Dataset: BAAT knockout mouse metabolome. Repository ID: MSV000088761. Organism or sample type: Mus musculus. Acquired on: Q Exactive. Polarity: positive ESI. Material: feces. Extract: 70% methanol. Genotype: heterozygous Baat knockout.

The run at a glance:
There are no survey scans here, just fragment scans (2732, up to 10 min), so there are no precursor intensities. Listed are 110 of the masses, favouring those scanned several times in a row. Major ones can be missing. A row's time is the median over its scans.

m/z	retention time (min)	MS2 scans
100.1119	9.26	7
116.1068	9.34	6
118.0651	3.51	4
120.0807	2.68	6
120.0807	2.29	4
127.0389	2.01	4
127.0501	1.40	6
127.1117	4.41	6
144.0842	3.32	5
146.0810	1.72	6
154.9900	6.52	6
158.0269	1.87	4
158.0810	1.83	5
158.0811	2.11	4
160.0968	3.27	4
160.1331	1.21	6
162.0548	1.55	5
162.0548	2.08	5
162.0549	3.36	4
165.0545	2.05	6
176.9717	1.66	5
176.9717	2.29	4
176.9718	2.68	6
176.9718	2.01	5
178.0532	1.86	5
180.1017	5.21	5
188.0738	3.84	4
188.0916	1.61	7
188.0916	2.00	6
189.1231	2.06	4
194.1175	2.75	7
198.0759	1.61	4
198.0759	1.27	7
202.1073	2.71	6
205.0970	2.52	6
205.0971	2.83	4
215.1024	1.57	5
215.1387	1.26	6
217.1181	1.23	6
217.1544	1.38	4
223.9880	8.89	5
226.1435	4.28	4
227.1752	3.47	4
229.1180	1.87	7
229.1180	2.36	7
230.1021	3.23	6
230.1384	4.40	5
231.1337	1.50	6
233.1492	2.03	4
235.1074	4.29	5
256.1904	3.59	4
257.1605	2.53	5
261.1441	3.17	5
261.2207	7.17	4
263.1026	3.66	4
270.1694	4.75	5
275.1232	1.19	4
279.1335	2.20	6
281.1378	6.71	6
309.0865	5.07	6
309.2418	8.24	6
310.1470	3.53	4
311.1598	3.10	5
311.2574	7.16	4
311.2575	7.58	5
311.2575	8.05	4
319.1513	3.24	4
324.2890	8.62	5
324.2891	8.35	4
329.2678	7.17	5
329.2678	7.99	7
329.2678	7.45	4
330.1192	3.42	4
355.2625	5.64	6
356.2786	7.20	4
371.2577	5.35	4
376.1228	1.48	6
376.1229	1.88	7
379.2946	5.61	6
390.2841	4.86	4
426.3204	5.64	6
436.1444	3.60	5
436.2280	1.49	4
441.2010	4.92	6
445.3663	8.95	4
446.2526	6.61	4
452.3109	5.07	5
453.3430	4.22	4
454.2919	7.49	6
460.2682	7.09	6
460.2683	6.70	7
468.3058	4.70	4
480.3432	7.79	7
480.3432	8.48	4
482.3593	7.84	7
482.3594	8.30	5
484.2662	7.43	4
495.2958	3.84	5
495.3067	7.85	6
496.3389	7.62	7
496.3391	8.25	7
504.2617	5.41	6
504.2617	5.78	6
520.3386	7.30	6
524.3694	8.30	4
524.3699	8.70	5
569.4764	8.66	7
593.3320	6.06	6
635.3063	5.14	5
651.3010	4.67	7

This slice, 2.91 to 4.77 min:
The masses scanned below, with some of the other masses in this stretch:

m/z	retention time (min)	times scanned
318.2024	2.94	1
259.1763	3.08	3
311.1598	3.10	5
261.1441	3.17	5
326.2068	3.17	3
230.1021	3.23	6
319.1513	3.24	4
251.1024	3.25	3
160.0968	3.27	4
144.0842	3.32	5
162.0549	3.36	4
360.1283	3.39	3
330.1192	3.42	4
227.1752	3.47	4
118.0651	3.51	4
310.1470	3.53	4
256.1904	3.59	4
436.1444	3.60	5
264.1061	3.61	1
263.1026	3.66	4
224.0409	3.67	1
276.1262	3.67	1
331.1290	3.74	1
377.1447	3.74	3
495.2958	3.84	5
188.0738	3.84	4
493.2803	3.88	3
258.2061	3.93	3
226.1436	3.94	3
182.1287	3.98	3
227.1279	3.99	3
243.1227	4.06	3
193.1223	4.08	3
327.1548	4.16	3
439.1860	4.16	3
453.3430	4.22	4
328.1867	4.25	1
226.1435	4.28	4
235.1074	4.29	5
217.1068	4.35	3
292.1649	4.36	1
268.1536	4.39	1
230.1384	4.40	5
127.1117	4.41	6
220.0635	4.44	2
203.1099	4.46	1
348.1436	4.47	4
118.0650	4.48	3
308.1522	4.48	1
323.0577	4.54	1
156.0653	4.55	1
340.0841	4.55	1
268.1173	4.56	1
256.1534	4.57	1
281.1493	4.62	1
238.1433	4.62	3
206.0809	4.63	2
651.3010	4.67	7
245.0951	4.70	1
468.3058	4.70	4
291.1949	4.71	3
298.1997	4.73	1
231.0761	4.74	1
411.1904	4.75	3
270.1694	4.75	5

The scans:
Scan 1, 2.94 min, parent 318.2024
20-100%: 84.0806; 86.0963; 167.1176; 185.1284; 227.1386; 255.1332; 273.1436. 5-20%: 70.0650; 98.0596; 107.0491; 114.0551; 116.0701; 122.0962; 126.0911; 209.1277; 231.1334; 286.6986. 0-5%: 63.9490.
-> Tentative composition C14H28N3O5+. This scan alone may not settle the call.
Peak formulas, by exact mass: 70.0650 = C4H8N+ | 84.0806 = C5H10N+ | 86.0963 = C5H12N+ | 98.0596 = C5H8NO+ | 107.0491 = C7H7O+ | 114.0551 = C5H8NO2+ | 116.0701 = C5H10NO2+ | 122.0962 = C8H12N+ | 126.0911 = C7H12NO+ | 167.1176 = C9H15N2O+ | 185.1284 = C9H17N2O2+ | 209.1277 = C11H17N2O2+ | 227.1386 = C11H19N2O3+ | 231.1334 = C10H19N2O4+ | 255.1332 = C12H19N2O4+ | 273.1436 = C12H21N2O5+
Candidates for C14H27N3O5 [M+H]+, with the chance of each: Val-Thr-Val, CC(C)C(N)C(=O)NC(C(=O)NC(C(=O)O)C(C)C)C(C)O, p=14% | not listed, p=86%

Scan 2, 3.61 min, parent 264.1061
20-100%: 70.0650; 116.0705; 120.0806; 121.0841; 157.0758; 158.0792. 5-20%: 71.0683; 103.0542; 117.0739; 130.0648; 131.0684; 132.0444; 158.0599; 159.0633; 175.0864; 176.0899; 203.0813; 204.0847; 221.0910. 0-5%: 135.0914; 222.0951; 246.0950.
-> Low-mass fragments fit 130.0648 C9H8N+, 120.0806 C8H10N+, 116.0705 C5H10NO2+, 103.0542 C8H7+, 70.0650 C4H8N+. Commonly read as 130.0648 (indole methylene), 120.0806 (phenylalanine immonium), 70.0650 (proline immonium), though other structures fit. Formula: undetermined. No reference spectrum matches.

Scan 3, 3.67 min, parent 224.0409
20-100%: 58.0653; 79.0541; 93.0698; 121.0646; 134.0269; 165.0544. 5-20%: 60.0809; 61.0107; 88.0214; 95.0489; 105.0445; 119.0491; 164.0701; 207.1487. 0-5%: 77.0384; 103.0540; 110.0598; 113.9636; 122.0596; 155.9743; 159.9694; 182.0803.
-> C7H14NO3S2+; most likely C7H13NO3S2 as [M+H]+. No structure assigned. Likely class: Carboxylic acids and derivatives. This scan alone may not settle the call.
Peak formulas, by exact mass: 58.0653 = C3H8N+ | 60.0809 = C3H10N+ | 61.0107 = C2H5S+ | 79.0541 = C6H7+ | 88.0214 = C3H6NS+ | 93.0698 = C7H9+ | 95.0489 = C6H7O+ | 113.9636 = C3NO2S+ | 122.0596 = C7H8NO+ | 134.0269 = C4H8NO2S+
Candidates for C7H13NO3S2 [M+H]+, with the chance of each: 2-acetamido-3-(methylsulfanylmethylsulfanyl)propanoic acid, CSCSCC(NC(C)=O)C(=O)O, p=33% | 2-acetamido-4-(methyldisulfanyl)butanoic acid, CSSCCC(NC(C)=O)C(=O)O, p=4% | not listed, p=63%

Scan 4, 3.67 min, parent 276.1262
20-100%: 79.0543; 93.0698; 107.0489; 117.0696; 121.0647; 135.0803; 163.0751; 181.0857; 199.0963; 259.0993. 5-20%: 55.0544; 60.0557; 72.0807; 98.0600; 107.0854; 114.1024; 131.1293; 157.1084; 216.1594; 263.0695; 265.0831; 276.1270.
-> C12H22NO4S+; most likely C12H18O4S as [M+NH4]+. No structure assigned.
Peak formulas, by exact mass: 55.0544 = C4H7+ | 79.0543 = C6H7+ | 93.0698 = C7H9+ | 107.0489 = C7H7O+ | 107.0854 = C8H11+ | 117.0696 = C9H9+ | 121.0647 = C8H9O+ | 135.0803 = C9H11O+ | 163.0751 = C10H11O2+ | 181.0857 = C10H13O3+ | 199.0963 = C10H15O4+ | 216.1594 = C11H22NO3+ | 259.0993 = C12H19O4S+ | 276.1270 = C12H22NO4S+ precursor

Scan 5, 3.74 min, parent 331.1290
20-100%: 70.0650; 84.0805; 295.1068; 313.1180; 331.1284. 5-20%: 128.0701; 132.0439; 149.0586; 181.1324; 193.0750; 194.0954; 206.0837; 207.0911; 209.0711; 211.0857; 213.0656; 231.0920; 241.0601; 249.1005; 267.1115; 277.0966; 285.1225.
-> Tentative composition C12H24N2NaO5S+. Another ion of the same compound would help confirm this.
Peak formulas, by exact mass: 70.0650 = C4H8N+ | 84.0805 = C5H10N+ | 128.0701 = C6H10NO2+ | 132.0439 = C8H6NO+ | 149.0586 = C9H9O2+ | 181.1324 = C10H17N2O+ | 206.0837 = C8H16NO3S+ | 209.0711 = C8H14N2NaOS+ | 213.0656 = C7H14N2NaO2S+ | 313.1180 = C12H22N2NaO4S+ | 331.1284 = C12H24N2NaO5S+ precursor

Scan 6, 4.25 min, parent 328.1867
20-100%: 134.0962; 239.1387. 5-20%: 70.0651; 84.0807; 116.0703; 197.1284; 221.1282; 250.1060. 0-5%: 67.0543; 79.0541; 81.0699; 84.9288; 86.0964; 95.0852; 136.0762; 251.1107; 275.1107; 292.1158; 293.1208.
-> Tentative composition C15H26N3O5+. This scan alone may not settle the call.
Peak formulas, by exact mass: 67.0543 = C5H7+ | 70.0651 = C4H8N+ | 84.0807 = C5H10N+ | 86.0964 = C5H12N+ | 116.0703 = C5H10NO2+ | 134.0962 = C9H12N+ | 197.1284 = C10H17N2O2+ | 221.1282 = C12H17N2O2+ | 239.1387 = C12H19N2O3+ | 250.1060 = C13H16NO4+

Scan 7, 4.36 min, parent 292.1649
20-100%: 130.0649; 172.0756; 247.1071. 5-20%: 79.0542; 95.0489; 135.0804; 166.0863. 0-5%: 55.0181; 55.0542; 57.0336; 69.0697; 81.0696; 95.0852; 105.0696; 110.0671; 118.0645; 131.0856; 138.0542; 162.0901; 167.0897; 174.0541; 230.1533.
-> The ion is C15H22N3O3+.
Peak formulas, by exact mass: 79.0542 = C6H7+ | 81.0696 = C6H9+ | 95.0489 = C6H7O+ | 105.0696 = C8H9+ | 130.0649 = C9H8N+ | 135.0804 = C9H11O+ | 166.0863 = C9H12NO2+ | 172.0756 = C11H10NO+ | 247.1071 = C13H15N2O3+
Candidates for C15H18N2O3 [M+NH4]+, with the chance of each: 4-[3-(1H-indol-3-yl)propanoylamino]butanoic acid, O=C(O)CCCNC(=O)CCc1c[nH]c2ccccc12 (in silico), p=10% | ethyl 2-[3-(1H-indol-3-yl)propanoylamino]acetate, CCOC(=O)CNC(=O)CCc1c[nH]c2ccccc12, p=3% | not listed, p=87%

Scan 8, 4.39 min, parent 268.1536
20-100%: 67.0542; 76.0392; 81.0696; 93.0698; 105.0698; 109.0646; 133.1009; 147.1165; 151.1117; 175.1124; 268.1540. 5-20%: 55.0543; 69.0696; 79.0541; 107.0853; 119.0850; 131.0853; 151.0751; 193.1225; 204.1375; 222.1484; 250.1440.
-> C14H22NO4+; most likely C14H21NO4 as [M+H]+. No structure assigned. Likely class: Carboxylic acids and derivatives.
Peak formulas, by exact mass: 55.0543 = C4H7+ | 67.0542 = C5H7+ | 69.0696 = C5H9+ | 76.0392 = C2H6NO2+ | 79.0541 = C6H7+ | 81.0696 = C6H9+ | 93.0698 = C7H9+ | 105.0698 = C8H9+ | 107.0853 = C8H11+ | 109.0646 = C7H9O+ | 119.0850 = C9H11+ | 131.0853 = C10H11+ | 133.1009 = C10H13+ | 147.1165 = C11H15+ | 151.0751 = C9H11O2+ | 151.1117 = C10H15O+ | 175.1124 = C12H15O+ | 193.1225 = C12H17O2+ | 204.1375 = C13H18NO+ | 222.1484 = C13H20NO2+ | 250.1440 = C14H20NO3+ | 268.1540 = C14H22NO4+ precursor
Candidates for C14H21NO4 [M+H]+, with the chance of each: CCC=CCC1C(=O)CCC1CC(=O)NCC(=O)O (in silico), p=20% | not listed, p=80%

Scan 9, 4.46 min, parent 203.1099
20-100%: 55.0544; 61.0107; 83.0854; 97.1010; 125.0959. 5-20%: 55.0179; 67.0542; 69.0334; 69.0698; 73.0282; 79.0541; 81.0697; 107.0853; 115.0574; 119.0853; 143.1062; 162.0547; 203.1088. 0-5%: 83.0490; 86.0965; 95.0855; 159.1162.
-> The ion is C10H19O2S+.
Peak formulas, by exact mass: 55.0179 = C3H3O+ | 55.0544 = C4H7+ | 61.0107 = C2H5S+ | 67.0542 = C5H7+ | 69.0334 = C4H5O+ | 69.0698 = C5H9+ | 73.0282 = C3H5O2+ | 79.0541 = C6H7+ | 81.0697 = C6H9+ | 83.0854 = C6H11+ | 97.1010 = C7H13+ | 107.0853 = C8H11+ | 115.0574 = C6H11S+ | 119.0853 = C9H11+ | 125.0959 = C8H13O+ | 143.1062 = C8H15O2+ | 203.1088 = C10H19O2S+ precursor

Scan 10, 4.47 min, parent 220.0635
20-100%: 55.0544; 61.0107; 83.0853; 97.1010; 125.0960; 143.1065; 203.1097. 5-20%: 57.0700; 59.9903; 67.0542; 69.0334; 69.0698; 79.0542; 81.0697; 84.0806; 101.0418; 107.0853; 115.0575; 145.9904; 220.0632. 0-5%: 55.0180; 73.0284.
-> C8H14NO4S+; most likely C8H13NO4S as [M+H]+. No structure assigned. This scan alone may not settle the call.
Peak formulas, by exact mass: 55.0180 = C3H3O+ | 55.0544 = C4H7+ | 57.0700 = C4H9+ | 59.9903 = CH2NS+ | 61.0107 = C2H5S+ | 67.0542 = C5H7+ | 69.0334 = C4H5O+ | 69.0698 = C5H9+ | 79.0542 = C6H7+ | 81.0697 = C6H9+ | 83.0853 = C6H11+ | 84.0806 = C5H10N+ | 97.1010 = C7H13+ | 101.0418 = C5H9S+ | 107.0853 = C8H11+ | 115.0575 = C6H11S+ | 125.0960 = C8H13O+ | 145.9904 = C4H4NO3S+ | 220.0632 = C8H14NO4S+ precursor

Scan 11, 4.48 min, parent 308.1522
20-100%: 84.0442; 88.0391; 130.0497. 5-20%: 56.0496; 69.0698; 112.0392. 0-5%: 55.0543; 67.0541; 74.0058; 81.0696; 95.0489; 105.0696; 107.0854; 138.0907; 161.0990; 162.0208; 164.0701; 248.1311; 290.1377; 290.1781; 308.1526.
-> Formula C13H25NO5S ([M+H]+), rings plus double bonds: 2. No structure assigned.
Peak formulas, by exact mass: 55.0543 = C4H7+ | 56.0496 = C3H6N+ | 69.0698 = C5H9+ | 84.0442 = C4H6NO+ | 88.0391 = C3H6NO2+ | 112.0392 = C5H6NO2+ | 130.0497 = C5H8NO3+ | 161.0990 = C8H17OS+ | 308.1526 = C13H26NO5S+ precursor

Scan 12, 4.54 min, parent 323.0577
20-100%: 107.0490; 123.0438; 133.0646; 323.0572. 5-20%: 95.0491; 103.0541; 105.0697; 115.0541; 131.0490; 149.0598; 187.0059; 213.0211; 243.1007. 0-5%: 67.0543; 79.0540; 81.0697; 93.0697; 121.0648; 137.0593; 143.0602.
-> C15H15O6S+; most likely C15H14O6S as [M+H]+. No structure assigned.
Peak formulas, by exact mass: 67.0543 = C5H7+ | 79.0540 = C6H7+ | 81.0697 = C6H9+ | 95.0491 = C6H7O+ | 103.0541 = C8H7+ | 105.0697 = C8H9+ | 107.0490 = C7H7O+ | 115.0541 = C9H7+ | 123.0438 = C7H7O2+ | 131.0490 = C9H7O+ | 133.0646 = C9H9O+ | 137.0593 = C8H9O2+ | 149.0598 = C9H9O2+ | 187.0059 = C7H7O4S+ | 213.0211 = C9H9O4S+ | 243.1007 = C15H15O3+ | 323.0572 = C15H15O6S+ precursor
Candidates for C15H14O6S [M+H]+, with the chance of each: O=S(=O)(O)Oc1ccc(C2COc3cc(O)ccc3C2)cc1, p=31% | not listed, p=69%

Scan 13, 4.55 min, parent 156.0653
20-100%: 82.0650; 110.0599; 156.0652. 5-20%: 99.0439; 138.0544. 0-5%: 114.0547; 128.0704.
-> The ion is C7H10NO3+.
Peak formulas, by exact mass: 82.0650 = C5H8N+ | 99.0439 = C5H7O2+ | 110.0599 = C6H8NO+ | 138.0544 = C7H8NO2+ | 156.0652 = C7H10NO3+ precursor

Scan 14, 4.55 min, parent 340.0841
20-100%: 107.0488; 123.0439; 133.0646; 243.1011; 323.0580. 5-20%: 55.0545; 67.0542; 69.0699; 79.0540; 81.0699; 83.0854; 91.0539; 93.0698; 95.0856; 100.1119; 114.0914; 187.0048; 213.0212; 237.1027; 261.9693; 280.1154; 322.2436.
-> Elutes with scan 12, and the two masses fit one molecule, C15H14O6S, as [M+H]+ there and [M+NH4]+ here. That would make the ion C15H18NO6S+.
Peak formulas, by exact mass: 55.0545 = C4H7+ | 67.0542 = C5H7+ | 69.0699 = C5H9+ | 79.0540 = C6H7+ | 81.0699 = C6H9+ | 83.0854 = C6H11+ | 91.0539 = C7H7+ | 93.0698 = C7H9+ | 95.0856 = C7H11+ | 107.0488 = C7H7O+ | 123.0439 = C7H7O2+ | 133.0646 = C9H9O+ | 187.0048 = C7H7O4S+ | 213.0212 = C9H9O4S+ | 243.1011 = C15H15O3+ | 323.0580 = C15H15O6S+
Candidates for C15H14O6S [M+NH4]+, with the chance of each: O=S(=O)(O)Oc1ccc(C2COc3cc(O)ccc3C2)cc1, p=15% | O=S(=O)(O)Oc1cccc(C2COc3cc(O)ccc3C2)c1 (in silico), p=4% | not listed, p=81%

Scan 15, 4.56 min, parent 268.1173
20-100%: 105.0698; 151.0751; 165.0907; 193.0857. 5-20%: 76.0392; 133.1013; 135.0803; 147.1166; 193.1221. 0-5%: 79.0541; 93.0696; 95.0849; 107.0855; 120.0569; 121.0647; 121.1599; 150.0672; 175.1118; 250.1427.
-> The ion is C13H18NO5+. Likely class: Carboxylic acids and derivatives.
Peak formulas, by exact mass: 76.0392 = C2H6NO2+ | 79.0541 = C6H7+ | 93.0696 = C7H9+ | 105.0698 = C8H9+ | 133.1013 = C10H13+ | 135.0803 = C9H11O+ | 147.1166 = C11H15+ | 151.0751 = C9H11O2+ | 165.0907 = C10H13O2+ | 193.0857 = C11H13O3+ | 193.1221 = C12H17O2+

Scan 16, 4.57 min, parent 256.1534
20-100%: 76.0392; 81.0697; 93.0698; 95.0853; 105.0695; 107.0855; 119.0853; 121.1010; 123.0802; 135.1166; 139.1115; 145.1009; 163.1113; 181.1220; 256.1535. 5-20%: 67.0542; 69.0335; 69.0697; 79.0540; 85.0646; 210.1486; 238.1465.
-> The ion is C13H22NO4+. Likely class: Carboxylic acids and derivatives.
Peak formulas, by exact mass: 67.0542 = C5H7+ | 69.0335 = C4H5O+ | 69.0697 = C5H9+ | 76.0392 = C2H6NO2+ | 79.0540 = C6H7+ | 81.0697 = C6H9+ | 85.0646 = C5H9O+ | 93.0698 = C7H9+ | 95.0853 = C7H11+ | 105.0695 = C8H9+ | 107.0855 = C8H11+ | 119.0853 = C9H11+ | 121.1010 = C9H13+ | 123.0802 = C8H11O+ | 135.1166 = C10H15+ | 139.1115 = C9H15O+ | 145.1009 = C11H13+ | 163.1113 = C11H15O+ | 181.1220 = C11H17O2+ | 210.1486 = C12H20NO2+ | 256.1535 = C13H22NO4+ precursor

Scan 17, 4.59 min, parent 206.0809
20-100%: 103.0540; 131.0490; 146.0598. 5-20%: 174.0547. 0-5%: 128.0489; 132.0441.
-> The ion is C11H12NO3+.
Peak formulas, by exact mass: 103.0540 = C8H7+ | 131.0490 = C9H7O+ | 146.0598 = C9H8NO+ | 174.0547 = C10H8NO2+
Candidates for C11H11NO3 [M+H]+, with the chance of each: N-Cinnamoylglycine, O=C(O)CNC(=O)C=Cc1ccccc1, p=10% | not listed, p=90%

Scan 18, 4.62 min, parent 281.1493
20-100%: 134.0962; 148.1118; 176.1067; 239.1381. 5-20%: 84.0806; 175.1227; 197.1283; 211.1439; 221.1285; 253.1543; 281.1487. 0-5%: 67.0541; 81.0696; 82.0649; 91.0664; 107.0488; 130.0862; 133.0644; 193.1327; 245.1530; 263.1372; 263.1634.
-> C14H21N2O4+; most likely C14H20N2O4 as [M+H]+. No structure assigned. Likely class: Carboxylic acids and derivatives.
Peak formulas, by exact mass: 84.0806 = C5H10N+ | 107.0488 = C7H7O+ | 130.0862 = C6H12NO2+ | 134.0962 = C9H12N+ | 148.1118 = C10H14N+ | 175.1227 = C11H15N2+ | 176.1067 = C11H14NO+ | 197.1283 = C10H17N2O2+ | 211.1439 = C11H19N2O2+ | 221.1285 = C12H17N2O2+ | 239.1381 = C12H19N2O3+ | 253.1543 = C13H21N2O3+ | 281.1487 = C14H21N2O4+ precursor
Candidates for C14H20N2O4 [M+H]+, with the chance of each: CC(=O)NC(CCCCn1c(C)ccc1C=O)C(=O)O (in silico), p=14% | CC(=O)NC1C=CC(CCC(NC(C)=O)C(=O)O)C=C1, p=9% | CC(=O)NC(CCCCn1cccc1C(C)=O)C(=O)O (in silico), p=4% | not listed, p=73%

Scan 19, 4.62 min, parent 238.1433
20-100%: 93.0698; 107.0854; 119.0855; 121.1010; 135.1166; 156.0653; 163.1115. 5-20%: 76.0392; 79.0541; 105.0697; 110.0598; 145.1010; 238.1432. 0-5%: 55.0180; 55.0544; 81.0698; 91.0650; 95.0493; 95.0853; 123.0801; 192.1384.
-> The ion is C13H20NO3+. Likely class: Carboxylic acids and derivatives.
Peak formulas, by exact mass: 55.0180 = C3H3O+ | 76.0392 = C2H6NO2+ | 79.0541 = C6H7+ | 81.0698 = C6H9+ | 93.0698 = C7H9+ | 105.0697 = C8H9+ | 107.0854 = C8H11+ | 110.0598 = C6H8NO+ | 119.0855 = C9H11+ | 121.1010 = C9H13+ | 135.1166 = C10H15+ | 145.1010 = C11H13+ | 156.0653 = C7H10NO3+ | 163.1115 = C11H15O+ | 192.1384 = C12H18NO+ | 238.1432 = C13H20NO3+ precursor

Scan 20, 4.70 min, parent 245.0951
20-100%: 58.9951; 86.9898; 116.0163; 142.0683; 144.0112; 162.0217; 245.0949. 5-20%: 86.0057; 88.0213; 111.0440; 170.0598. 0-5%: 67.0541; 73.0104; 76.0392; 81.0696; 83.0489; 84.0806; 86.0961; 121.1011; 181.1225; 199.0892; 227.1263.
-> The ion is C10H17N2O3S+. Likely class: Carboxylic acids and derivatives.
Peak formulas, by exact mass: 58.9951 = C2H3S+ | 76.0392 = C2H6NO2+ | 86.0057 = C3H4NS+ | 86.9898 = C3H3OS+ | 88.0213 = C3H6NS+ | 111.0440 = C6H7O2+ | 116.0163 = C4H6NOS+ | 142.0683 = C7H12NS+ | 144.0112 = C5H6NO2S+ | 162.0217 = C5H8NO3S+ | 199.0892 = C9H15N2OS+ | 245.0949 = C10H17N2O3S+ precursor
Candidates for C10H16N2O3S [M+H]+, with the chance of each: CCC(C)C1=NC(C(O)=NCC(=O)O)CS1 (in silico), p=6% | CCCCC1=NC(C(=O)NCC(=O)O)CS1 (in silico), p=4% | not listed, p=90%

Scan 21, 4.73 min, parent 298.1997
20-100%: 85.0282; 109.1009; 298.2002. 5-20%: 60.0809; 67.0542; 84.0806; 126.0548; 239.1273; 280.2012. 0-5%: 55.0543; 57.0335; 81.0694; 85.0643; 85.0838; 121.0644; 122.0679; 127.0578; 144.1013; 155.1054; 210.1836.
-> CAR 9:2, C16H27NO4, [M+H]+; acylcarnitine by its class-specific fragments.
Peak formulas, by exact mass: 60.0809 = C3H10N+ | 67.0542 = C5H7+ | 84.0806 = C5H10N+ | 85.0282 = C4H5O2+ | 109.1009 = C8H13+ | 126.0548 = C6H8NO2+ | 239.1273 = C13H19O4+ | 298.2002 = C16H28NO4+ precursor

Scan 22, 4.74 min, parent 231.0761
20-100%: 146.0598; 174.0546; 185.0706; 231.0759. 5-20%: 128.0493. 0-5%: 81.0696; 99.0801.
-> C12H11N2O3+; most likely C12H10N2O3 as [M+H]+. No structure assigned. Likely class: Carboxylic acids and derivatives.
Peak formulas, by exact mass: 128.0493 = C9H6N+ | 146.0598 = C9H8NO+ | 174.0546 = C10H8NO2+ | 185.0706 = C11H9N2O+ | 231.0759 = C12H11N2O3+ precursor
Candidates for C12H10N2O3 [M+H]+, with the chance of each: 2-(quinoline-2-carbonylamino)acetic acid, O=C(O)CNC(=O)c1ccc2ccccc2n1, p=45% | 2-(isoquinoline-1-carbonylamino)acetic acid, O=C(O)CNC(=O)c1nccc2ccccc12 (in silico), p=8% | not listed, p=47%

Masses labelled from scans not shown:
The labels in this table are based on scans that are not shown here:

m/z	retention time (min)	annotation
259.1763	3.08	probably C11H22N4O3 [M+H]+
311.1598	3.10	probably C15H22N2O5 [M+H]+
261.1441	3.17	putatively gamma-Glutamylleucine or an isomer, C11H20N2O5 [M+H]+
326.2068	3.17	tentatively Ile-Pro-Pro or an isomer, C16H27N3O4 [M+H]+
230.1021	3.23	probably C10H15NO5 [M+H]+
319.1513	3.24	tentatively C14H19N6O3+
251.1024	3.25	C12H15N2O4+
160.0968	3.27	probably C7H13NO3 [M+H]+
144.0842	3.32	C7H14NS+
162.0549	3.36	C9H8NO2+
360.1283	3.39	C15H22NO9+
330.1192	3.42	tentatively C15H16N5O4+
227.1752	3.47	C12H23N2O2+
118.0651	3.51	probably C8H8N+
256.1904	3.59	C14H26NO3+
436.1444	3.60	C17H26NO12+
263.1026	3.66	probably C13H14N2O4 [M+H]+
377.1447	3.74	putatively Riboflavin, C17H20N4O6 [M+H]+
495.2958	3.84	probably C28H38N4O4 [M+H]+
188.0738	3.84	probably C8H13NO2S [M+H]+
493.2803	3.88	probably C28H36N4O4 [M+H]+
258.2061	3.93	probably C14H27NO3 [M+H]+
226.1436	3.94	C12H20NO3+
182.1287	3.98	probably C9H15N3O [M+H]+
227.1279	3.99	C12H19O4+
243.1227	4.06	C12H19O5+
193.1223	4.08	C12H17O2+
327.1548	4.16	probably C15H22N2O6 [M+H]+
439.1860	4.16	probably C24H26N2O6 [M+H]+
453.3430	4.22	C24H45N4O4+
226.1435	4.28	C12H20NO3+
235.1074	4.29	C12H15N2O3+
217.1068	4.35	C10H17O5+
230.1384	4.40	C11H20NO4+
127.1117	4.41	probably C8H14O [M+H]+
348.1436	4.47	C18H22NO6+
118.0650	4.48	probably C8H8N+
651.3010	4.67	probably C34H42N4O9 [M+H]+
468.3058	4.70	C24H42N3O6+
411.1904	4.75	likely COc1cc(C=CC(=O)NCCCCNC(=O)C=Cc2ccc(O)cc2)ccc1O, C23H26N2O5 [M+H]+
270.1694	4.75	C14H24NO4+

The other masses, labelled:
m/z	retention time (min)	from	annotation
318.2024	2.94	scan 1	tentatively C14H28N3O5+
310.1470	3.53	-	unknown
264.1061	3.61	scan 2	unknown
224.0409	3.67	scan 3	probably C7H13NO3S2 [M+H]+
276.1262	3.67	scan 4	probably C12H18O4S [M+NH4]+
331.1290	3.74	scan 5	tentatively C12H24N2NaO5S+
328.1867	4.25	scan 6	tentatively C15H26N3O5+
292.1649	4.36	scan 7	C15H22N3O3+
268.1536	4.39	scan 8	probably C14H21NO4 [M+H]+
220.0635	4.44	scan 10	probably C8H13NO4S [M+H]+
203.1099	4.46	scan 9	C10H19O2S+
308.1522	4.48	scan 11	probably C13H25NO5S [M+H]+
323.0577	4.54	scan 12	probably C15H14O6S [M+H]+
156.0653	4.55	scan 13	C7H10NO3+
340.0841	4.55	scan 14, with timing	probably [M+NH4]+ of the molecule that gives 323.0577 (C15H14O6S)
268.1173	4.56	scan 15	C13H18NO5+
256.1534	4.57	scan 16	C13H22NO4+
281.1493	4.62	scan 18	probably C14H20N2O4 [M+H]+
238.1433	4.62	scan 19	C13H20NO3+
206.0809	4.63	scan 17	C11H12NO3+
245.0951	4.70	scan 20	C10H17N2O3S+
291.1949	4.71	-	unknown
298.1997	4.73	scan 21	CAR 9:2, C16H27NO4 [M+H]+
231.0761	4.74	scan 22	probably C12H10N2O3 [M+H]+

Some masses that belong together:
- At 4.54 min, 2 masses probably come from one molecule, C15H14O6S: 323.0577 [M+H]+ and 340.0841 [M+NH4]+.